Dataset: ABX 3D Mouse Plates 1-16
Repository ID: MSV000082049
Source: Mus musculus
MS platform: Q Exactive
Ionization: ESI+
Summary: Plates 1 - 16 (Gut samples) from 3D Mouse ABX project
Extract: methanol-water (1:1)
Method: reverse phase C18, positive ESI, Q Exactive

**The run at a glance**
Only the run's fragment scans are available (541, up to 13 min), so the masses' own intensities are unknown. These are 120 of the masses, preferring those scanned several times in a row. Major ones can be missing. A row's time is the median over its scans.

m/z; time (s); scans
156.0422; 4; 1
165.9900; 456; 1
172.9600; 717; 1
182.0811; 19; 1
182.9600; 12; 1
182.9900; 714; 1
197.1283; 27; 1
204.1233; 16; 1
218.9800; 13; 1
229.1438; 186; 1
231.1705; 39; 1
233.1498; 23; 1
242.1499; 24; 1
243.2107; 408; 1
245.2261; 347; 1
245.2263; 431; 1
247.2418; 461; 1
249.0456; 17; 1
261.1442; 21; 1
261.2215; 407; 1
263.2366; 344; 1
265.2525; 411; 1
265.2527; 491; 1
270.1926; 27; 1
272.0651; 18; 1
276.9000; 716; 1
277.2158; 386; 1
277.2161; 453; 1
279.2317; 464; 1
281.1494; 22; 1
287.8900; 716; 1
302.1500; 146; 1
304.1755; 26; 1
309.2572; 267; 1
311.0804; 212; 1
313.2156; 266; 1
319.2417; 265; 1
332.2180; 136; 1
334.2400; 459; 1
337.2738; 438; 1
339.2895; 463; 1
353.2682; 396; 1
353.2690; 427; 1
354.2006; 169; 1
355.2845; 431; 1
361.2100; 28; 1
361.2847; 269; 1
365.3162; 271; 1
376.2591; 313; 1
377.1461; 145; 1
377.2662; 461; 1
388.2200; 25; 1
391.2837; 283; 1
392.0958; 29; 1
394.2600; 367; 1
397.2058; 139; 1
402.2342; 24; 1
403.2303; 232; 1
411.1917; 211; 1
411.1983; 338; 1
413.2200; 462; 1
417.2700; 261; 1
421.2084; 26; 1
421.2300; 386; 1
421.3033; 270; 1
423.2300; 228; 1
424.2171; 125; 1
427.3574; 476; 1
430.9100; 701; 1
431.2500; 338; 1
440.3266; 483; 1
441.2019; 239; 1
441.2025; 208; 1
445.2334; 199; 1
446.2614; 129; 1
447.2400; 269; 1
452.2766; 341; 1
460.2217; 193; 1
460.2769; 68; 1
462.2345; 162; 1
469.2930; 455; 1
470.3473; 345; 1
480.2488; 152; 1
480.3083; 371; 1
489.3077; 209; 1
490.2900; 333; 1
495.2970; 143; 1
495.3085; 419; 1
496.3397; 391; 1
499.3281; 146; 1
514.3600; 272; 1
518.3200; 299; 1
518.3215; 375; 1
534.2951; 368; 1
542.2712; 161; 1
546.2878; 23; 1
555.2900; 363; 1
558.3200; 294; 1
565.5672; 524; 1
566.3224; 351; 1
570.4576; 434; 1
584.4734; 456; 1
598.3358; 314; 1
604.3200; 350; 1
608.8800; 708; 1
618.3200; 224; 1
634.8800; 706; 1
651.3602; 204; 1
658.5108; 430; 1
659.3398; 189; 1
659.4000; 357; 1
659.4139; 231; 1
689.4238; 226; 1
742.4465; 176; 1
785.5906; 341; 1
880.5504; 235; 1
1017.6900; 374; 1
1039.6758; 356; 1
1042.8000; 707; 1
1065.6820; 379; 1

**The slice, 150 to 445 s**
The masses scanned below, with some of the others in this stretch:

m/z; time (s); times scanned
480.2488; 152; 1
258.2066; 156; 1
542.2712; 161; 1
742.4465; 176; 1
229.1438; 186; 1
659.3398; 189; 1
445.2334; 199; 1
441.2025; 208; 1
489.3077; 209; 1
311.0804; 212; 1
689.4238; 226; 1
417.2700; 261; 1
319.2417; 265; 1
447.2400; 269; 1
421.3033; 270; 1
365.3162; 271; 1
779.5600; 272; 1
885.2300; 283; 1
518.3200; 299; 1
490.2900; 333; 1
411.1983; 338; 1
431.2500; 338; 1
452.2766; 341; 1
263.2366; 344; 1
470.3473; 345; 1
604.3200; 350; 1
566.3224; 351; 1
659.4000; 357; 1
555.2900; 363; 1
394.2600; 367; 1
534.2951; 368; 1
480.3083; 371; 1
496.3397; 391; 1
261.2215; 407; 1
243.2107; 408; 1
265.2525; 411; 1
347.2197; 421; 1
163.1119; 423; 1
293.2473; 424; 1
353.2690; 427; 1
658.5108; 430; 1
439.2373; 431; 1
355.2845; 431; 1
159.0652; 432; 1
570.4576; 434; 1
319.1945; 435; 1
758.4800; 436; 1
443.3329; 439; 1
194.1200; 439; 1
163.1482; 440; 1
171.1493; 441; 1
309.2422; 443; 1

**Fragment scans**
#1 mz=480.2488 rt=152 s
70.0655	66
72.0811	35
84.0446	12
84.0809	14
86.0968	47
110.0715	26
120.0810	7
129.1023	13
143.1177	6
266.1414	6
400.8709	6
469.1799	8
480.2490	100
Tentative formulas, best first: C27H34N3O5+ 0.57. If right, neutral C27H33N3O5, [M+H]+. If C27H34N3O5+: fragment formulas: 143.1177 C7H15N2O+, 129.1023 C6H13N2O+, 120.0810 C8H10N+, 110.0715 C5H8N3+, 86.0968 C5H12N+, 84.0809 C5H10N+, 84.0446 C4H6NO+, 72.0811 C4H10N+, 70.0655 C4H8N+.

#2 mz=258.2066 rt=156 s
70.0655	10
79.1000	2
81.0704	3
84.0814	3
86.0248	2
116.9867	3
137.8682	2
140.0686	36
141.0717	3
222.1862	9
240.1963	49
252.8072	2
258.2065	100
C14H28NO3+; most likely C14H27NO3 as [M+H]+. No structure assigned. Confidence 0.88.
Annotated peaks: 70.0655 C4H8N+ | 81.0704 C6H9+ | 84.0814 C5H10N+ | 86.0248 C3H4NO2+ | 222.1862 C14H24NO+ (2 H2O lost) | 240.1963 C14H26NO2+ (H2O lost) | 258.2065 precursor
Chance of each structure for C14H27NO3 [M+H]+: CC1NC(CCCCCCCC(=O)O)CCC1O, p=0.21 | none of these, p=0.79

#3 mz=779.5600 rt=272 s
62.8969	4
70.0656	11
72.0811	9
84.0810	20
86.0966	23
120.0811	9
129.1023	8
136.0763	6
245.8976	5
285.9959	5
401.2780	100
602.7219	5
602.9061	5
Low-mass fragments fit 136.0763 C8H10NO+, 129.1023 C6H13N2O+, 120.0811 C8H10N+, 86.0966 C5H12N+, 84.0810 C5H10N+, 72.0811 C4H10N+, 70.0656 C4H8N+. Often a marker: 86.0966 (leucine or isoleucine immonium), 84.0810 (lysine or pipecolate immonium); isomers are possible.

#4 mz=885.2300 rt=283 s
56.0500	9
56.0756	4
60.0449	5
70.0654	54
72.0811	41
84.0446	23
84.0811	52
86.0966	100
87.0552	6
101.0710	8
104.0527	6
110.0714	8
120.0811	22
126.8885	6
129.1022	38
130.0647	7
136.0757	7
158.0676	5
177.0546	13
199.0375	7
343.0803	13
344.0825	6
Low-mass fragments fit 136.0757 C8H10NO+, 130.0647 C9H8N+, 120.0811 C8H10N+, 110.0714 C5H8N3+, 101.0710 C4H9N2O+, 87.0552 C3H7N2O+, 86.0966 C5H12N+, 84.0811 C5H10N+, 84.0446 C4H6NO+, 72.0811 C4H10N+, 70.0654 C4H8N+, 56.0500 C3H6N+. Often a marker: 120.0811 (phenylalanine immonium), 86.0966 (leucine or isoleucine immonium), 84.0811 (lysine or pipecolate immonium); isomers are possible.

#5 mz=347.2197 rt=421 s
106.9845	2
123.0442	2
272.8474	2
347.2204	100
Tentative composition C19H32NaO4+. This ion alone may not settle the call.

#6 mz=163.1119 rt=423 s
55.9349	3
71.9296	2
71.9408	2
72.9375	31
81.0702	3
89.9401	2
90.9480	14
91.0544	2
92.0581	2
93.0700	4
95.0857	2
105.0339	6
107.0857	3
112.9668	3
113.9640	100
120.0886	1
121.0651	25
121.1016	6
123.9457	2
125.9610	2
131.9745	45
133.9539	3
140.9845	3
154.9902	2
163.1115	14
Tentative composition C11H15O+. Some main peaks are unassigned, so the spectrum may be mixed.

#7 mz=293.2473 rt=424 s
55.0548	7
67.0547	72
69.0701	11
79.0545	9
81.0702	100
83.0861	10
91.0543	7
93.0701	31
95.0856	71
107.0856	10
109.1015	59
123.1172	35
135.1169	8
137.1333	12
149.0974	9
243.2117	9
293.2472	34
A weak lead: FA 18:3 methyl ester, C19H32O2, [M+H]+. Confidence 0.54.
Annotated peaks: 55.0548 C4H7+ | 67.0547 C5H7+ | 69.0701 C5H9+ | 79.0545 C6H7+ | 81.0702 C6H9+ | 83.0861 C6H11+ | 91.0543 C7H7+ | 93.0701 C7H9+ | 95.0856 C7H11+ | 107.0856 C8H11+ | 109.1015 C8H13+ | 123.1172 C9H15+ | 135.1169 C10H15+ | 137.1333 C10H17+ | 243.2117 C18H27+ | 293.2472 precursor

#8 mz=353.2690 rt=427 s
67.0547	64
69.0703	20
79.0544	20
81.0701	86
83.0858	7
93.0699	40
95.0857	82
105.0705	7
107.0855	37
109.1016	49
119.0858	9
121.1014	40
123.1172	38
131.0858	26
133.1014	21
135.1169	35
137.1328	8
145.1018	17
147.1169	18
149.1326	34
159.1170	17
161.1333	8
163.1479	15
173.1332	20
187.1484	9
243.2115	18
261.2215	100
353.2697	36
A weak lead: MG 18:3, C21H36O4, [M+H]+. Confidence 0.57.
Annotated peaks: 67.0547 C5H7+ | 69.0703 C5H9+ | 79.0544 C6H7+ | 81.0701 C6H9+ | 83.0858 C6H11+ | 93.0699 C7H9+ | 95.0857 C7H11+ | 105.0705 C8H9+ | 107.0855 C8H11+ | 109.1016 C8H13+ | 119.0858 C9H11+ | 121.1014 C9H13+ | 123.1172 C9H15+ | 131.0858 C10H11+ | 133.1014 C10H13+ | 135.1169 C10H15+ | 137.1328 C10H17+ | 145.1018 C11H13+ | 147.1169 C11H15+ | 149.1326 C11H17+ | 159.1170 C12H15+ | 161.1333 C12H17+ | 163.1479 C12H19+ | 173.1332 C13H17+ | 187.1484 C14H19+ | 243.2115 C18H27+ | 261.2215 C18H29O+ (C3H8O3 lost) | 353.2697 precursor

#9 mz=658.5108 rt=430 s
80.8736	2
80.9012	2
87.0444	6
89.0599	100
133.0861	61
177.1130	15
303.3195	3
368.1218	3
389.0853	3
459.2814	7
C33H72NO11+; most likely C33H68O11 as [M+NH4]+. No structure assigned. Confidence 0.78.
Annotated peaks: 87.0444 C4H7O2+ | 89.0599 C4H9O2+ | 133.0861 C6H13O3+ | 177.1130 C8H17O4+ | 459.2814 C20H43O11+
Chance of each structure for C33H68O11 [M+NH4]+: C13-Alcohol-10-ethoxylate, CCCCCCCCCCCCCOCCOCCOCCOCCOCCOCCOCCOCCOCCOCCO, p=0.23 | CCCCCCCCCCCC(C)OCCOCCOCCOCCOCCOCCOCCOCCOCCOCCO, p=0.20 | CC(C)CCCCCCCCCCOCCOCCOCCOCCOCCOCCOCCOCCOCCOCCO, p=0.05 | none of these, p=0.52

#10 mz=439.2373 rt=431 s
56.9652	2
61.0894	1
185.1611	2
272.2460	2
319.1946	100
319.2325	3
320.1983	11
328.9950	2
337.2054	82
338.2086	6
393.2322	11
Neutral losses: CH2O2 to 393.2322. Tentative formulas, best first: C21H35N4O4S+ 0.30.

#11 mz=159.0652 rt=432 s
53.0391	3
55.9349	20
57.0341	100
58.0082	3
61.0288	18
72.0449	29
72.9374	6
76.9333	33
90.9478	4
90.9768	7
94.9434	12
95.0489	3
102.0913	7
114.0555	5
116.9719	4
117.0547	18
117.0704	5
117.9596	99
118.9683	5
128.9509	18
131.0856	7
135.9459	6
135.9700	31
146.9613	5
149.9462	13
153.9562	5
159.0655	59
C7H11O4+; most likely C7H10O4 as [M+H]+. No structure assigned.

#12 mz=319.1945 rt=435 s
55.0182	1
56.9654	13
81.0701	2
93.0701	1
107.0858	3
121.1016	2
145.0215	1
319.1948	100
Low-mass fragments fit 121.1016 C9H13+, 107.0858 C8H11+, 93.0701 C7H9+, 81.0701 C6H9+, 55.0182 C3H3O+.

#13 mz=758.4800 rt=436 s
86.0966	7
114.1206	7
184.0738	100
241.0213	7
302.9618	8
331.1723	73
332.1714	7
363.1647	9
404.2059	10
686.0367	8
Low-mass fragments fit 86.0966 C5H12N+. Tentative formulas, best first: C41H69NNaO10+ 0.09.

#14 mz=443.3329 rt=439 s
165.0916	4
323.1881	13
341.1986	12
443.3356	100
Tentative composition C23H48NaO6+. This ion alone may not settle the call.

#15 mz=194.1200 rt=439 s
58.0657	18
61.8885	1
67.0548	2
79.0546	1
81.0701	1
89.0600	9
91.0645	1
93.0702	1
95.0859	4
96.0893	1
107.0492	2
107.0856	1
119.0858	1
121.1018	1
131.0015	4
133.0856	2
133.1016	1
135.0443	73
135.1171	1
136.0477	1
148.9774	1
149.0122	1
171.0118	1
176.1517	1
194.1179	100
C11H16NO2+; most likely C11H15NO2 as [M+H]+. No structure assigned. Confidence 0.82.
Annotated peaks: 58.0657 C3H8N+ | 95.0859 C7H11+ (C4H5NO2 lost) | 135.0443 C8H7O2+ (C3H9N lost) | 194.1179 precursor
Chance of each structure for C11H15NO2 [M+H]+: Butyl 4-aminobenzoate, CCCCOC(=O)c1ccc(N)cc1, p=0.20 | pentyl pyridine-4-carboxylate, CCCCCOC(=O)c1ccncc1, p=0.04 | none of these, p=0.76

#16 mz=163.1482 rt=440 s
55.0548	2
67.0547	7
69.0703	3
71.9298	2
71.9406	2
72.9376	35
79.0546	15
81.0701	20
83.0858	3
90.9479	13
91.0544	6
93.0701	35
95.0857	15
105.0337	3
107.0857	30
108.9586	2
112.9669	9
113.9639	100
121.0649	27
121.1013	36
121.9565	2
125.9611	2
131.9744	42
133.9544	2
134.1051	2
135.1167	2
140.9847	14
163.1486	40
Tentative composition C12H19+. Some main peaks are unassigned, so the spectrum may be mixed.

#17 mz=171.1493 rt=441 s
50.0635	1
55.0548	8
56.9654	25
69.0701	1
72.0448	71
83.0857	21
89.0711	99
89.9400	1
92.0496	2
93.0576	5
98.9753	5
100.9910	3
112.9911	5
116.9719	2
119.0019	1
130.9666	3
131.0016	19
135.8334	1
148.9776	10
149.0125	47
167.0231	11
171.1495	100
C9H19N2O+; most likely C9H18N2O as [M+H]+. No structure assigned. This scan alone may not settle the call. Confidence 0.91.
Annotated peaks: 55.0548 C4H7+ | 72.0448 C3H6NO+ (C6H13N lost) | 83.0857 C6H11+ (C3H8N2O lost) | 89.0711 C3H9N2O+ (C6H10 lost) | 171.1495 precursor
Chance of each structure for C9H18N2O [M+H]+: 3-Cyclohexyl-1,1-dimethylurea, CN(C)C(=O)NC1CCCCC1, p=0.20 | none of these, p=0.80

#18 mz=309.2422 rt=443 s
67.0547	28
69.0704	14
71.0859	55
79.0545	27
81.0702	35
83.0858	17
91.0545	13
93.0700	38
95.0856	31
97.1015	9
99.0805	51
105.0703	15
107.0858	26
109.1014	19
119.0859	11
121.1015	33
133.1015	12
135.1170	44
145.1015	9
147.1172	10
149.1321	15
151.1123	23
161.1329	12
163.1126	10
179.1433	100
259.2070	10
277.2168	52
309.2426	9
A weak lead: FA 18:3;O methyl ester, C19H32O3, [M+H]+. Confidence 0.65.
Annotated peaks: 67.0547 C5H7+ | 69.0704 C5H9+ | 71.0859 C5H11+ | 79.0545 C6H7+ | 81.0702 C6H9+ | 83.0858 C6H11+ | 91.0545 C7H7+ | 93.0700 C7H9+ | 95.0856 C7H11+ | 97.1015 C7H13+ | 99.0805 C6H11O+ | 105.0703 C8H9+ | 107.0858 C8H11+ | 109.1014 C8H13+ | 119.0859 C9H11+ | 121.1015 C9H13+ | 133.1015 C10H13+ | 135.1170 C10H15+ | 145.1015 C11H13+ | 147.1172 C11H15+ | 149.1321 C11H17+ | 151.1123 C10H15O+ | 161.1329 C12H17+ | 163.1126 C11H15O+ | 179.1433 C12H19O+ | 259.2070 C18H27O+ | 277.2168 C18H29O2+ (CH4O lost) | 309.2426 precursor

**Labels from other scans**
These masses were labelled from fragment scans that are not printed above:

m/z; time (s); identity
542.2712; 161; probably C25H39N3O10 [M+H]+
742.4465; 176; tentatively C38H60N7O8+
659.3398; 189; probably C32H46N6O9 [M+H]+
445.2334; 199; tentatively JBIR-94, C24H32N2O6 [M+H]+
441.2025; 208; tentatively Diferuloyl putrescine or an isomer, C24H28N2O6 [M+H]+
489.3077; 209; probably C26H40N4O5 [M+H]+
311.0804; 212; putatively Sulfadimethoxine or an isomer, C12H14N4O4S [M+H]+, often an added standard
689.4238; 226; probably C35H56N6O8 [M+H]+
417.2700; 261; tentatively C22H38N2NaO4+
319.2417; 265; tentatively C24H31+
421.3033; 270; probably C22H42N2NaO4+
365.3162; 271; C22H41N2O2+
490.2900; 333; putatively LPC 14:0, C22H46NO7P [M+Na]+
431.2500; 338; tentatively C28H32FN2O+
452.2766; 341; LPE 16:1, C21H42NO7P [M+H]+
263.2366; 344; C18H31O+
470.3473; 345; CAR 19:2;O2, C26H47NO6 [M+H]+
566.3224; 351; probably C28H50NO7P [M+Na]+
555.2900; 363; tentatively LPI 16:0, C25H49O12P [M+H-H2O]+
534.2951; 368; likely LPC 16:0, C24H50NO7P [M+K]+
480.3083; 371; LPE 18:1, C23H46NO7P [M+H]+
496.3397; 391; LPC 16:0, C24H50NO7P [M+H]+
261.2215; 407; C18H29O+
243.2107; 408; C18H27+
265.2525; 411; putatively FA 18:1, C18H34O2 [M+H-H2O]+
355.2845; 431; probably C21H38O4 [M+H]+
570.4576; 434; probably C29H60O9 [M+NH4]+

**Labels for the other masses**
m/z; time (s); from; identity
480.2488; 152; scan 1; no label
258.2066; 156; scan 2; probably C14H27NO3 [M+H]+
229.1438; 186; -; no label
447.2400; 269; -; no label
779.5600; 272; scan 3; no label
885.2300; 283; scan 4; no label
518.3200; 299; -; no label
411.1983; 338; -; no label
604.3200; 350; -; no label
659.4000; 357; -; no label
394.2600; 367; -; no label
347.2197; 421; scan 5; tentatively C19H32NaO4+
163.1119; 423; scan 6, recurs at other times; tentatively C11H15O+ (the spectrum may be mixed) (perhaps background, or a peak's tail)
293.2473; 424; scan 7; tentatively FA 18:3 methyl ester, C19H32O2 [M+H]+
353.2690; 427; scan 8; tentatively MG 18:3, C21H36O4 [M+H]+
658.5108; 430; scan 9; probably C33H68O11 [M+NH4]+
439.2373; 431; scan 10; no label
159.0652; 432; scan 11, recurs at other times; probably C7H10O4 [M+H]+ (perhaps background, or a peak's tail)
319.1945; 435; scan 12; no label
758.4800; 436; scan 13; no label
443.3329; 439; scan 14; tentatively C23H48NaO6+
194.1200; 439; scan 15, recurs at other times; probably C11H15NO2 [M+H]+ (perhaps background, or a peak's tail)
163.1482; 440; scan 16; tentatively C12H19+ (the spectrum may be mixed)
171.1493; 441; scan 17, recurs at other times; probably C9H18N2O [M+H]+ (perhaps background, or a peak's tail)
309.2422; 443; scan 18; tentatively FA 18:3;O methyl ester, C19H32O3 [M+H]+